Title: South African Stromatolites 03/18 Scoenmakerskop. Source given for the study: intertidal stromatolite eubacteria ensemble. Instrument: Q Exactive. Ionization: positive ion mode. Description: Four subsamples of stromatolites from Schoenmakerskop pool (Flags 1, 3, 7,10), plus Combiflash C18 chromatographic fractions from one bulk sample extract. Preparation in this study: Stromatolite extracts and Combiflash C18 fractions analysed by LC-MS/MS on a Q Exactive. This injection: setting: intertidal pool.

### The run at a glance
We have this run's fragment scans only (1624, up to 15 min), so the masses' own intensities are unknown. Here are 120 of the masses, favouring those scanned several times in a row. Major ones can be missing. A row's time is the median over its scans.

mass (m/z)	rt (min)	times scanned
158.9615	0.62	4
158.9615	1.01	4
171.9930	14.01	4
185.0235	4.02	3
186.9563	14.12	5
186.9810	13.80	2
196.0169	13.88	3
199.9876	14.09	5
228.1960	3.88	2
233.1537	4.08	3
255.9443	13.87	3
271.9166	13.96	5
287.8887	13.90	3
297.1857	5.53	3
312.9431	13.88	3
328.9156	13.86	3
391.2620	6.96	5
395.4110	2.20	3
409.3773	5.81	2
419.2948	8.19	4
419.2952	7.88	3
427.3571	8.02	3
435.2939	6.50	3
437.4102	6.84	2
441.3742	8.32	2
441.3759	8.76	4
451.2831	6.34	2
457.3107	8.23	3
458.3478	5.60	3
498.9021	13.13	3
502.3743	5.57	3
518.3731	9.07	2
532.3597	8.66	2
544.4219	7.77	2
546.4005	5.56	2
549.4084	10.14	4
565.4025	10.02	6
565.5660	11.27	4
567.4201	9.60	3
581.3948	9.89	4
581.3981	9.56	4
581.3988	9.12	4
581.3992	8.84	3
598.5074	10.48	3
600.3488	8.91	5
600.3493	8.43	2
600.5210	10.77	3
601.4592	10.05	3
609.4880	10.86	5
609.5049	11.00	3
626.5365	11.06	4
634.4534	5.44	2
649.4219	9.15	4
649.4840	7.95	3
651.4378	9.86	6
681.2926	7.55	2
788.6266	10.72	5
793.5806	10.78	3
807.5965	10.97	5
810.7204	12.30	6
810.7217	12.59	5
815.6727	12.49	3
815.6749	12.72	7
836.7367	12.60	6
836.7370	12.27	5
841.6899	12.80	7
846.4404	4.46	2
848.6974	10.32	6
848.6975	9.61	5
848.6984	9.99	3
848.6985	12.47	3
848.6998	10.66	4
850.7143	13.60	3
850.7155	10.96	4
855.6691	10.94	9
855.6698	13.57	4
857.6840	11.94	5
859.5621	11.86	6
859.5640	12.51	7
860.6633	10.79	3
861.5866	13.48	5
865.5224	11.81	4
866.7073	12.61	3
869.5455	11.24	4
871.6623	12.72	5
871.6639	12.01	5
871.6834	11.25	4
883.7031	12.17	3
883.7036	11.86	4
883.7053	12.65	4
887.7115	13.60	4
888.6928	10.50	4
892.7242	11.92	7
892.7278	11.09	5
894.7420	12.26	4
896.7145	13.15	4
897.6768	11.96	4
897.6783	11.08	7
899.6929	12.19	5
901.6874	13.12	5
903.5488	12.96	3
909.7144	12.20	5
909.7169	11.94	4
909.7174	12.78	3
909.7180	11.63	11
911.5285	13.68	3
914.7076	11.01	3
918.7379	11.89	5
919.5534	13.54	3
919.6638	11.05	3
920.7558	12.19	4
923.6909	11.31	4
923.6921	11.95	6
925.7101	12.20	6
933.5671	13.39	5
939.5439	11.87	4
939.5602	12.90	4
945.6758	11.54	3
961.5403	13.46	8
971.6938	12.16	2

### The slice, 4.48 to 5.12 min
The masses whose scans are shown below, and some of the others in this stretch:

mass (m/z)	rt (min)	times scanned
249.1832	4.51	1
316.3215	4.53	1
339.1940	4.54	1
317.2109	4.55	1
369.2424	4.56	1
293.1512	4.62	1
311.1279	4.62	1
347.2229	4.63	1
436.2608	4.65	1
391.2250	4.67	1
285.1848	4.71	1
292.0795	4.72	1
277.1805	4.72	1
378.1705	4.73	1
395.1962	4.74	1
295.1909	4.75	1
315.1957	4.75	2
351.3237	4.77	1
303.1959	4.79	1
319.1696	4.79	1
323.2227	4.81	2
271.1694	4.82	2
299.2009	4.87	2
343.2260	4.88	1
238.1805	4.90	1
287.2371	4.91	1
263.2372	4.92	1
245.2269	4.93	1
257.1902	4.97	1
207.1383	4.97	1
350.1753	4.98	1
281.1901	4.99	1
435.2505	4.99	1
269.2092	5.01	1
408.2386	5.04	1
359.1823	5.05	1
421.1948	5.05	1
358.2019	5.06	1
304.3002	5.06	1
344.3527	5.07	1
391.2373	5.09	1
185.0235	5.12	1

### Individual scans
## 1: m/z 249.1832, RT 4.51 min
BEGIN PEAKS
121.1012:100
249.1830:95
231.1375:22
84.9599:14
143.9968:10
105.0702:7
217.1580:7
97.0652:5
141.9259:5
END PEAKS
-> C14H26NaO2+; most likely C14H26O2 as [M+Na]+. No structure assigned. This ion alone may not settle the call.
Assigned peaks:
- 249.1830 C14H26NaO2+ (precursor)
- 121.1012 C9H13+
- 105.0702 C8H9+
- 97.0652 C6H9O+

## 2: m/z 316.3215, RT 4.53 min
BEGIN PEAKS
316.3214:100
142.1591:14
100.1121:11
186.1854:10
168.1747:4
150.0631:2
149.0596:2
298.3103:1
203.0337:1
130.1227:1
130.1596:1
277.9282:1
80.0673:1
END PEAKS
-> C19H42NO2+; most likely C19H41NO2 as [M+H]+. No structure assigned.
Assigned peaks:
- 316.3214 C19H42NO2+ (precursor)
- 298.3103 C19H40NO+
- 186.1854 C11H24NO+
- 168.1747 C11H22N+
- 142.1591 C9H20N+
- 130.1596 C8H20N+
- 130.1227 C7H16NO+
- 100.1121 C6H14N+
Possible structures for C19H41NO2 [M+H]+ (probability):
- 1-(dibutylamino)-3-octoxypropan-2-ol, CCCCCCCCOCC(O)CN(CCCC)CCCC (0.41)
- other (0.59)

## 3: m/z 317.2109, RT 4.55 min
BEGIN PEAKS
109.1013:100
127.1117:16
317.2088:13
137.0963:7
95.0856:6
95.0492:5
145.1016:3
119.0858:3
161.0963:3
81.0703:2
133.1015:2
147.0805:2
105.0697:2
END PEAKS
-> C20H29O3+; most likely C20H28O3 as [M+H]+. No structure assigned. Likely class: Prenol lipids.
Assigned peaks:
- 317.2088 C20H29O3+ (precursor)
- 137.0963 C9H13O+
- 127.1117 C8H15O+
- 109.1013 C8H13+
- 95.0856 C7H11+
- 95.0492 C6H7O+
Possible structures for C20H28O3 [M+H]+ (probability):
- 5,6-epoxyretinoate, CC(C=CC12OC1(C)CCCC2(C)C)=CC=CC(C)=CC(=O)O (0.15)
- CC(C=CC=C(C)C=CC(=O)C1(C)CC(O)CC1(C)C)=CC=O (0.13)
- 3,7,11,11-tetramethyl-10,15-dioxohexadeca-2,4,6,8-tetraenal, CC(=O)CCCC(C)(C)C(=O)C=CC(C)=CC=CC(C)=CC=O (0.04)
- other (0.68)

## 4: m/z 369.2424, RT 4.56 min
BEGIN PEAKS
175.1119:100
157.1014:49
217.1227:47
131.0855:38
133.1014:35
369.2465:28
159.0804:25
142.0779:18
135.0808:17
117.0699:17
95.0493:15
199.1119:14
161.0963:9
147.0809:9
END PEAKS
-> Ion formula C24H33O3+; adduct and structure open.
Assigned peaks:
- 369.2465 C24H33O3+ (precursor)
- 217.1227 C14H17O2+
- 199.1119 C14H15O+
- 175.1119 C12H15O+
- 161.0963 C11H13O+
- 159.0804 C11H11O+
- 157.1014 C12H13+
- 147.0809 C10H11O+
- 142.0779 C11H10+•
- 135.0808 C9H11O+
- 133.1014 C10H13+
- 131.0855 C10H11+
- 117.0699 C9H9+
- 95.0493 C6H7O+

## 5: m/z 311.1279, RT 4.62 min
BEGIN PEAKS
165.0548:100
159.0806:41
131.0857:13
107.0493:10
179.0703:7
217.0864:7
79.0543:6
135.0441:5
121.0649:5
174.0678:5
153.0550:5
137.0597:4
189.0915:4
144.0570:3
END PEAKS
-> Ion formula C19H19O4+; adduct and structure open.
Assigned peaks:
- 217.0864 C13H13O3+
- 189.0915 C12H13O2+
- 179.0703 C10H11O3+
- 165.0548 C9H9O3+
- 159.0806 C11H11O+
- 153.0550 C8H9O3+
- 137.0597 C8H9O2+
- 135.0441 C8H7O2+
- 131.0857 C10H11+
- 121.0649 C8H9O+
- 107.0493 C7H7O+
- 79.0543 C6H7+

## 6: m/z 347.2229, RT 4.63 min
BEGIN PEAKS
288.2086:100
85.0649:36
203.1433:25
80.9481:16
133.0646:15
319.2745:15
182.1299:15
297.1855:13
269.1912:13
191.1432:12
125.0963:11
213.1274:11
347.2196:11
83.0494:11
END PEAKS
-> Best ion formula, uncertain: C21H31O4+.
Assigned peaks:
- 347.2196 C21H31O4+ (precursor)
- 297.1855 C20H25O2+
- 288.2086 C19H28O2+•
- 269.1912 C19H25O+
- 213.1274 C15H17O+
- 203.1433 C14H19O+
- 191.1432 C13H19O+
- 133.0646 C9H9O+
- 125.0963 C8H13O+
- 85.0649 C5H9O+
- 83.0494 C5H7O+

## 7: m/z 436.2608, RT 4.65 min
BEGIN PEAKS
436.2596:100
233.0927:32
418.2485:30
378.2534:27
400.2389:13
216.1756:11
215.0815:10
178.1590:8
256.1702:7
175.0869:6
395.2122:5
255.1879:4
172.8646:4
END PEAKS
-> C26H34N3O3+; most likely C26H33N3O3 as [M+H]+. No structure assigned.
Assigned peaks:
- 436.2596 C26H34N3O3+ (precursor)
- 418.2485 C26H32N3O2+
- 400.2389 C26H30N3O+
- 378.2534 C24H32N3O+
- 256.1702 C17H22NO+
- 233.0927 C12H13N2O3+
- 216.1756 C15H22N+
- 215.0815 C12H11N2O2+
- 178.1590 C12H20N+
- 175.0869 C10H11N2O+

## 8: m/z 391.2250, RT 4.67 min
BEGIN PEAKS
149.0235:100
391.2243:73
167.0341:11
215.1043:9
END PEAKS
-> Ion formula C24H32NaO3+; adduct and structure open. This ion alone may not settle the call.
Assigned peaks:
- 391.2243 C24H32NaO3+ (precursor)
- 215.1043 C12H16NaO2+
- 149.0235 C8H5O3+

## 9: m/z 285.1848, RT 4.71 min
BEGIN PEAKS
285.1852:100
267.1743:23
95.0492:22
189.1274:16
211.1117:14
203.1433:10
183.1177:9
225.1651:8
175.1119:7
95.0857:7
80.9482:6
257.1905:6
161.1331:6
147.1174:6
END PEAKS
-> Ion formula C19H25O2+; adduct and structure open.
Assigned peaks:
- 285.1852 C19H25O2+ (precursor)
- 267.1743 C19H23O+
- 257.1905 C18H25O+
- 211.1117 C15H15O+
- 203.1433 C14H19O+
- 189.1274 C13H17O+
- 183.1177 C14H15+
- 175.1119 C12H15O+
- 161.1331 C12H17+
- 147.1174 C11H15+
- 95.0857 C7H11+
- 95.0492 C6H7O+

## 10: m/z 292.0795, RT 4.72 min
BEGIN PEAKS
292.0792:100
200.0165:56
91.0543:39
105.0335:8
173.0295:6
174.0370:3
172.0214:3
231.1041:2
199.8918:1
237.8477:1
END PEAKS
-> Best ion formula, uncertain: C18H14NOS+.
Assigned peaks:
- 292.0792 C18H14NOS+ (precursor)
- 200.0165 C11H6NOS+
- 174.0370 C10H8NS+
- 173.0295 C10H7NS+•
- 172.0214 C10H6NS+
- 105.0335 C7H5O+
- 91.0543 C7H7+

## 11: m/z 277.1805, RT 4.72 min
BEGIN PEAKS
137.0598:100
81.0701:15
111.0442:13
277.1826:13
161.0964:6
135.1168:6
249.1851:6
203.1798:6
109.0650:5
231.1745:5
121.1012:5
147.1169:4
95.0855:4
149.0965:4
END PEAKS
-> Ion formula C17H25O3+; adduct and structure open.
Assigned peaks:
- 277.1826 C17H25O3+ (precursor)
- 249.1851 C16H25O2+
- 231.1745 C16H23O+
- 203.1798 C15H23+
- 161.0964 C11H13O+
- 149.0965 C10H13O+
- 147.1169 C11H15+
- 137.0598 C8H9O2+
- 135.1168 C10H15+
- 121.1012 C9H13+
- 111.0442 C6H7O2+
- 109.0650 C7H9O+
- 95.0855 C7H11+
- 81.0701 C6H9+

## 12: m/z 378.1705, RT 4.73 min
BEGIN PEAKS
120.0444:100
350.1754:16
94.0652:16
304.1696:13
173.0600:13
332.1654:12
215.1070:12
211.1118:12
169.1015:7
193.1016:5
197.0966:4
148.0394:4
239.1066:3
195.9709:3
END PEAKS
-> C23H24NO4+; most likely C23H23NO4 as [M+H]+. No structure assigned.
Assigned peaks:
- 350.1754 C22H24NO3+
- 332.1654 C22H22NO2+
- 304.1696 C21H22NO+
- 215.1070 C14H15O2+
- 211.1118 C15H15O+
- 197.0966 C14H13O+
- 193.1016 C15H13+
- 173.0600 C11H9O2+
- 169.1015 C13H13+
- 120.0444 C7H6NO+
- 94.0652 C6H8N+

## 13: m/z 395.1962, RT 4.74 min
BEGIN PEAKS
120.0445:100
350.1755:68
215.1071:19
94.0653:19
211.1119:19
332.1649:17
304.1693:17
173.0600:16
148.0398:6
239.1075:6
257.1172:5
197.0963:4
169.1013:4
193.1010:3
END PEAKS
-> Appears at about the same time as scan 12, and together they fit one molecule, C23H23NO4, as [M+H]+ there and [M+NH4]+ here. The ion is then C23H27N2O4+.
Assigned peaks:
- 350.1755 C22H24NO3+
- 332.1649 C22H22NO2+
- 304.1693 C21H22NO+
- 257.1172 C16H17O3+
- 239.1075 C16H15O2+
- 215.1071 C14H15O2+
- 211.1119 C15H15O+
- 197.0963 C14H13O+
- 173.0600 C11H9O2+
- 169.1013 C13H13+
- 148.0398 C8H6NO2+
- 120.0445 C7H6NO+
- 94.0653 C6H8N+

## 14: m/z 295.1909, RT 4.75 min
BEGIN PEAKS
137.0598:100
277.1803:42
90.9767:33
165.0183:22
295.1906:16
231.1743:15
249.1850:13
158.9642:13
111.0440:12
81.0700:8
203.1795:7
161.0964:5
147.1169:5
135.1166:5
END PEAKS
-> C17H27O4+; most likely C17H26O4 as [M+H]+. No structure assigned.
Assigned peaks:
- 295.1906 C17H27O4+ (precursor)
- 277.1803 C17H25O3+
- 249.1850 C16H25O2+
- 231.1743 C16H23O+
- 203.1795 C15H23+
- 161.0964 C11H13O+
- 147.1169 C11H15+
- 137.0598 C8H9O2+
- 135.1166 C10H15+
- 111.0440 C6H7O2+
- 81.0700 C6H9+

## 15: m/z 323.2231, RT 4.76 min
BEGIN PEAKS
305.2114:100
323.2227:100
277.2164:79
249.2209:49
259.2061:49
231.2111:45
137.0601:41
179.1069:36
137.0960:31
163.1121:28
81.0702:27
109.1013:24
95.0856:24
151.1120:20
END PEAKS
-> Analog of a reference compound (CC(C(=O)O)=C1CCC2(C)CCC(O)C(C)C2C1=O); mass difference +56.0626, +C4H8. That gives C19H30O4 ([M+H]+). The formula is firmer than the structure.
Assigned peaks:
- 323.2227 C19H31O4+ (precursor)
- 305.2114 C19H29O3+
- 277.2164 C18H29O2+
- 259.2061 C18H27O+
- 249.2209 C17H29O+
- 231.2111 C17H27+
- 137.0960 C9H13O+
- 109.1013 C8H13+
- 95.0856 C7H11+
- 81.0702 C6H9+

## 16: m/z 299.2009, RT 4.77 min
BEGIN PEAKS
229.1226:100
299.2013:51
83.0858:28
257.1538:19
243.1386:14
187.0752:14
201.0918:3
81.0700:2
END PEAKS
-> Ion formula C20H27O2+; adduct and structure open.
Assigned peaks:
- 299.2013 C20H27O2+ (precursor)
- 257.1538 C17H21O2+
- 243.1386 C16H19O2+
- 229.1226 C15H17O2+
- 187.0752 C12H11O2+
- 83.0858 C6H11+

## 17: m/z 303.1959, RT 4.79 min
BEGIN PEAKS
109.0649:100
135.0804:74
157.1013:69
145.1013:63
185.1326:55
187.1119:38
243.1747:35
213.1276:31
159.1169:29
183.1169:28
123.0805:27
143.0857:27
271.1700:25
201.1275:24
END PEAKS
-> Ion formula C19H27O3+; adduct and structure open.
Assigned peaks:
- 271.1700 C18H23O2+
- 243.1747 C17H23O+
- 213.1276 C15H17O+
- 201.1275 C14H17O+
- 187.1119 C13H15O+
- 185.1326 C14H17+
- 183.1169 C14H15+
- 159.1169 C12H15+
- 157.1013 C12H13+
- 145.1013 C11H13+
- 143.0857 C11H11+
- 135.0804 C9H11O+
- 123.0805 C8H11O+
- 109.0649 C7H9O+

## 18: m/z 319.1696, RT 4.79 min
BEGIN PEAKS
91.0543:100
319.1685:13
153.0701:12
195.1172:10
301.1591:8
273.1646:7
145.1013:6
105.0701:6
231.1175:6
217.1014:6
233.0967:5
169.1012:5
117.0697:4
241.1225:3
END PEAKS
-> Ion formula C22H23O2+; adduct and structure open.
Assigned peaks:
- 319.1685 C22H23O2+ (precursor)
- 301.1591 C22H21O+
- 273.1646 C21H21+
- 233.0967 C17H13O+
- 231.1175 C18H15+
- 217.1014 C17H13+
- 195.1172 C15H15+
- 169.1012 C13H13+
- 153.0701 C12H9+
- 145.1013 C11H13+
- 105.0701 C8H9+
- 91.0543 C7H7+

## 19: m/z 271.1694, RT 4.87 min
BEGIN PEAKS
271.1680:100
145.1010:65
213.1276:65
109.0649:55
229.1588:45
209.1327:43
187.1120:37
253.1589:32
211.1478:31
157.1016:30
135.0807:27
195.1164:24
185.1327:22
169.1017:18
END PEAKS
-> Ion formula C18H23O2+; adduct and structure open.
Assigned peaks:
- 271.1680 C18H23O2+ (precursor)
- 253.1589 C18H21O+
- 229.1588 C16H21O+
- 213.1276 C15H17O+
- 211.1478 C16H19+
- 209.1327 C16H17+
- 195.1164 C15H15+
- 187.1120 C13H15O+
- 185.1327 C14H17+
- 169.1017 C13H13+
- 157.1016 C12H13+
- 145.1010 C11H13+
- 135.0807 C9H11O+
- 109.0649 C7H9O+

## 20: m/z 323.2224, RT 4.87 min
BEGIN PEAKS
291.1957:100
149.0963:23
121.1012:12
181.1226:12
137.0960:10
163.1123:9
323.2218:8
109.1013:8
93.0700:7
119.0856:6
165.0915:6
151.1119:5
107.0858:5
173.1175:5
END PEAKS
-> Ion formula C19H31O4+; adduct and structure open.
Assigned peaks:
- 323.2218 C19H31O4+ (precursor)
- 291.1957 C18H27O3+
- 181.1226 C11H17O2+
- 173.1175 C9H17O3+
- 165.0915 C10H13O2+
- 163.1123 C11H15O+
- 151.1119 C10H15O+
- 149.0963 C10H13O+
- 137.0960 C9H13O+
- 121.1012 C9H13+
- 119.0856 C9H11+
- 109.1013 C8H13+
- 107.0858 C8H11+
- 93.0700 C7H9+

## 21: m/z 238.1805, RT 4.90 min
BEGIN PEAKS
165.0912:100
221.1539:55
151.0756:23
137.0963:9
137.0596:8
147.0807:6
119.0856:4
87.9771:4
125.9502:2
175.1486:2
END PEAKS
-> Ion formula C14H24NO2+; adduct and structure open.
Assigned peaks:
- 221.1539 C14H21O2+
- 165.0912 C10H13O2+
- 151.0756 C9H11O2+
- 137.0963 C9H13O+
- 137.0596 C8H9O2+
- 119.0856 C9H11+

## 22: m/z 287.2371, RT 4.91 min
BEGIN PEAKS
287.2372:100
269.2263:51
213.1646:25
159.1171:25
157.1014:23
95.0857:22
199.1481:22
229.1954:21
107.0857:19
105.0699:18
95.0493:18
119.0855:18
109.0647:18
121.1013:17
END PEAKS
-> Ion formula C20H31O+; adduct and structure open.
Assigned peaks:
- 287.2372 C20H31O+ (precursor)
- 269.2263 C20H29+
- 229.1954 C17H25+
- 213.1646 C16H21+
- 199.1481 C15H19+
- 159.1171 C12H15+
- 157.1014 C12H13+
- 121.1013 C9H13+
- 119.0855 C9H11+
- 109.0647 C7H9O+
- 107.0857 C8H11+
- 105.0699 C8H9+
- 95.0857 C7H11+
- 95.0493 C6H7O+

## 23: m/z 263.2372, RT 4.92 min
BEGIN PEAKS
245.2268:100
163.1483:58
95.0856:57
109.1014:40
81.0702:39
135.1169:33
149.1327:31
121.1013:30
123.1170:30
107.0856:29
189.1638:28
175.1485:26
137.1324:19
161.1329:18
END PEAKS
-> A weak lead: FA 18:2, C18H32O2, [M+H-H2O]+.
Assigned peaks:
- 245.2268 C18H29+
- 189.1638 C14H21+
- 175.1485 C13H19+
- 163.1483 C12H19+
- 161.1329 C12H17+
- 149.1327 C11H17+
- 137.1324 C10H17+
- 135.1169 C10H15+
- 123.1170 C9H15+
- 121.1013 C9H13+
- 109.1014 C8H13+
- 107.0856 C8H11+
- 95.0856 C7H11+
- 81.0702 C6H9+

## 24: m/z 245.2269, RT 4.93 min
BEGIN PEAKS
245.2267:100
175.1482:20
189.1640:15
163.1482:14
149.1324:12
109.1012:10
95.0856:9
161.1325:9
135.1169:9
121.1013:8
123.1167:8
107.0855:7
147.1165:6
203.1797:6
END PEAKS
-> Appears at about the same time as scan 23, and the two masses fit one molecule, C18H32O2, as [M+H-H2O]+ there and [M+H-2H2O]+ here. That would make the ion C18H29+.
Assigned peaks:
- 245.2267 C18H29+ (precursor)
- 203.1797 C15H23+
- 189.1640 C14H21+
- 175.1482 C13H19+
- 163.1482 C12H19+
- 161.1325 C12H17+
- 149.1324 C11H17+
- 147.1165 C11H15+
- 135.1169 C10H15+
- 123.1167 C9H15+
- 121.1013 C9H13+
- 109.1012 C8H13+
- 107.0855 C8H11+
- 95.0856 C7H11+

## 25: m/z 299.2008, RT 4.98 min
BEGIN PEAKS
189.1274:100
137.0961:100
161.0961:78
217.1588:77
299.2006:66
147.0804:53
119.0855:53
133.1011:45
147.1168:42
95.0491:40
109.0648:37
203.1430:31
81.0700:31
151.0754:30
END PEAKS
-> Ion formula C20H27O2+; adduct and structure open.
Assigned peaks:
- 299.2006 C20H27O2+ (precursor)
- 217.1588 C15H21O+
- 203.1430 C14H19O+
- 189.1274 C13H17O+
- 161.0961 C11H13O+
- 151.0754 C9H11O2+
- 147.1168 C11H15+
- 147.0804 C10H11O+
- 137.0961 C9H13O+
- 133.1011 C10H13+
- 119.0855 C9H11+
- 109.0648 C7H9O+
- 95.0491 C6H7O+
- 81.0700 C6H9+

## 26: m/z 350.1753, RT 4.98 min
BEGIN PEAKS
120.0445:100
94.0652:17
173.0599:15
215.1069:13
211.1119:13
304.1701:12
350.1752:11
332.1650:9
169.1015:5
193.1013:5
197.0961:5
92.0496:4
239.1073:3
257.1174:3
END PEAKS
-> C22H24NO3+; most likely C22H23NO3 as [M+H]+. No structure assigned.
Assigned peaks:
- 350.1752 C22H24NO3+ (precursor)
- 332.1650 C22H22NO2+
- 304.1701 C21H22NO+
- 215.1069 C14H15O2+
- 211.1119 C15H15O+
- 197.0961 C14H13O+
- 193.1013 C15H13+
- 173.0599 C11H9O2+
- 169.1015 C13H13+
- 120.0445 C7H6NO+
- 94.0652 C6H8N+
- 92.0496 C6H6N+

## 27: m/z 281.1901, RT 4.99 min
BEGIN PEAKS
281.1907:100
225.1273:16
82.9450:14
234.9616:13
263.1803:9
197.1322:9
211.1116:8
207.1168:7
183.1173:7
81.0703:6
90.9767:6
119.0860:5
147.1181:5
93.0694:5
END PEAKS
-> Ion formula C20H25O+; adduct and structure open.
Assigned peaks:
- 281.1907 C20H25O+ (precursor)
- 263.1803 C20H23+
- 225.1273 C16H17O+
- 211.1116 C15H15O+
- 207.1168 C16H15+
- 197.1322 C15H17+
- 183.1173 C14H15+
- 119.0860 C9H11+
- 93.0694 C7H9+
- 81.0703 C6H9+

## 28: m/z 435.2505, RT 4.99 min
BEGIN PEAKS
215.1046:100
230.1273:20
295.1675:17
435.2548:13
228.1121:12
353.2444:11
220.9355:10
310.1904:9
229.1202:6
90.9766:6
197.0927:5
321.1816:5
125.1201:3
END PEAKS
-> Formula: undetermined. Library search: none.

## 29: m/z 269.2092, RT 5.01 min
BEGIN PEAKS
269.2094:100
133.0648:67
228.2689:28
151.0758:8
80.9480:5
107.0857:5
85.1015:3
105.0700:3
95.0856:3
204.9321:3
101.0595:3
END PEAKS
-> Ion formula C14H30NaO3+; adduct and structure open. This ion alone may not settle the call.

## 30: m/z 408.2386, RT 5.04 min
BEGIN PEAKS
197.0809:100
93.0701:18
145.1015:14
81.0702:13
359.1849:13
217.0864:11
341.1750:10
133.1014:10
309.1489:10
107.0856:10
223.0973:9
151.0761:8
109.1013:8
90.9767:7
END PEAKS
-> Best ion formula, uncertain: C22H34NO6+.
Assigned peaks:
- 359.1849 C21H27O5+
- 341.1750 C21H25O4+
- 309.1489 C20H21O3+
- 223.0973 C12H15O4+
- 217.0864 C13H13O3+
- 197.0809 C10H13O4+
- 151.0761 C9H11O2+
- 145.1015 C11H13+
- 133.1014 C10H13+
- 109.1013 C8H13+
- 107.0856 C8H11+
- 93.0701 C7H9+
- 81.0702 C6H9+

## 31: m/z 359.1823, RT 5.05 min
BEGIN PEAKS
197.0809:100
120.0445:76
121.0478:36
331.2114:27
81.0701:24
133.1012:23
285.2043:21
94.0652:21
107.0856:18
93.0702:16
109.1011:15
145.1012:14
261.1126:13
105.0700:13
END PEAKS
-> Best ion formula, uncertain: C19H28NaO5+. This spectrum alone may not be enough to confirm it.
Assigned peaks:
- 261.1126 C15H17O4+
- 197.0809 C10H13O4+
- 145.1012 C11H13+
- 133.1012 C10H13+
- 109.1011 C8H13+
- 107.0856 C8H11+
- 105.0700 C8H9+
- 93.0702 C7H9+
- 81.0701 C6H9+

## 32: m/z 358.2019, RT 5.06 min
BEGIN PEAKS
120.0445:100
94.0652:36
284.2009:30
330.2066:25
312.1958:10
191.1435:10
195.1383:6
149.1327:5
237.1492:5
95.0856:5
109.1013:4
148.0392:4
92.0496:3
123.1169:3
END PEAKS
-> Ion formula C21H28NO4+; adduct and structure open.
Assigned peaks:
- 330.2066 C20H28NO3+
- 312.1958 C20H26NO2+
- 284.2009 C19H26NO+
- 237.1492 C14H21O3+
- 195.1383 C12H19O2+
- 191.1435 C13H19O+
- 149.1327 C11H17+
- 148.0392 C8H6NO2+
- 120.0445 C7H6NO+
- 109.1013 C8H13+
- 95.0856 C7H11+
- 94.0652 C6H8N+

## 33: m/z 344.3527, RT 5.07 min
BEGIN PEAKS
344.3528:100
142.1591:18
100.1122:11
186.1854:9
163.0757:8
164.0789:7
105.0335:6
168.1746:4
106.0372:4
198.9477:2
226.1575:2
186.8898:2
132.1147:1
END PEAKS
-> C21H46NO2+; most likely C21H45NO2 as [M+H]+. No structure assigned.
Assigned peaks:
- 344.3528 C21H46NO2+ (precursor)
- 186.1854 C11H24NO+
- 168.1746 C11H22N+
- 142.1591 C9H20N+
- 100.1122 C6H14N+
Possible structures for C21H45NO2 [M+H]+ (probability):
- CCCCCCCCCCOCC(O)CN(CCCC)CCCC (in silico) (0.11)
- other (0.89)

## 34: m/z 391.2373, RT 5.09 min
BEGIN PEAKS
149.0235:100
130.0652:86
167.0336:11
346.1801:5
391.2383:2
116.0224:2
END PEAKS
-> Low-mass fragments fit 130.0652 C9H8N+. Possible markers: 130.0652 (indole methylene). Ranked ion formulas (unconfirmed): C17H35N4O4S+ 0.46. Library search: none.

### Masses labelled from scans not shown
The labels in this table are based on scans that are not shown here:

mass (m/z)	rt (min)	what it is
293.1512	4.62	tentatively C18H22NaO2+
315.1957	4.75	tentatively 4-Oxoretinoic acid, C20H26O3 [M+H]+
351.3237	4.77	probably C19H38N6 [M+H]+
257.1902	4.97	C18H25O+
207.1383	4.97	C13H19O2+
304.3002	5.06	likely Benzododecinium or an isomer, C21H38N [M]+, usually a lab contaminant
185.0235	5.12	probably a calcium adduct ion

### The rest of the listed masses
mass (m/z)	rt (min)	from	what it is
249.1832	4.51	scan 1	probably C14H26O2 [M+Na]+
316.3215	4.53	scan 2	probably C19H41NO2 [M+H]+
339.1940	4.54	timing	probably [M+Na]+ of the molecule that gives 317.2109 (C20H28O3)
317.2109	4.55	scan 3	probably C20H28O3 [M+H]+
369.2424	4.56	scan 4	C24H33O3+
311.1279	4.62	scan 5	C19H19O4+
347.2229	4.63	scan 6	tentatively C21H31O4+
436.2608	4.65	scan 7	probably C26H33N3O3 [M+H]+
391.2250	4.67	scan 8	probably C24H32NaO3+
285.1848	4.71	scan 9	C19H25O2+
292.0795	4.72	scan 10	tentatively C18H14NOS+
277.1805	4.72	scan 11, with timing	probably [M+H-H2O]+ of the molecule that gives 295.1909 (C17H26O4)
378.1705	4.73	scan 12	probably C23H23NO4 [M+H]+
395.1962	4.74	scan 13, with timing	probably [M+NH4]+ of the molecule that gives 378.1705 (C23H23NO4)
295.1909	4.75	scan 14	probably C17H26O4 [M+H]+
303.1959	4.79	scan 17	C19H27O3+
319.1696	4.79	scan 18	C22H23O2+
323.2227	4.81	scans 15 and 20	probably C19H30O4 [M+H]+
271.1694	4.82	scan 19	C18H23O2+
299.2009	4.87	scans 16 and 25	C20H27O2+
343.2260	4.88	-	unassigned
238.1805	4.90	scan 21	C14H24NO2+
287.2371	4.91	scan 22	C20H31O+
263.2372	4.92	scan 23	tentatively FA 18:2, C18H32O2 [M+H-H2O]+
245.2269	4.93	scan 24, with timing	probably [M+H-2H2O]+ of the molecule that gives 263.2372 (tentatively FA 18:2)
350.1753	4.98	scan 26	probably C22H23NO3 [M+H]+
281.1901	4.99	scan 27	C20H25O+
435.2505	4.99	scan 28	unassigned
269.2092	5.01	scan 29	probably C14H30NaO3+
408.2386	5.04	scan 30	tentatively C22H34NO6+
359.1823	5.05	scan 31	tentatively C19H28NaO5+
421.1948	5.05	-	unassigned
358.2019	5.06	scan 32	C21H28NO4+
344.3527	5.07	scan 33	probably C21H45NO2 [M+H]+
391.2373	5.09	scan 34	unassigned

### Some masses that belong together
- At 4.55 min, 2 masses probably come from one molecule, C20H28O3: 317.2109 [M+H]+ and 339.1940 [M+Na]+.
- At 4.73 min, 2 masses probably come from one molecule, C23H23NO4: 378.1705 [M+H]+ and 395.1962 [M+NH4]+.
- At 4.75 min, 2 masses probably come from one molecule, C17H26O4: 295.1909 [M+H]+ and 277.1805 [M+H-H2O]+.
- At 4.92 min, 2 masses probably come from one molecule, tentatively FA 18:2 (C18H32O2): 263.2372 [M+H-H2O]+ and 245.2269 [M+H-2H2O]+.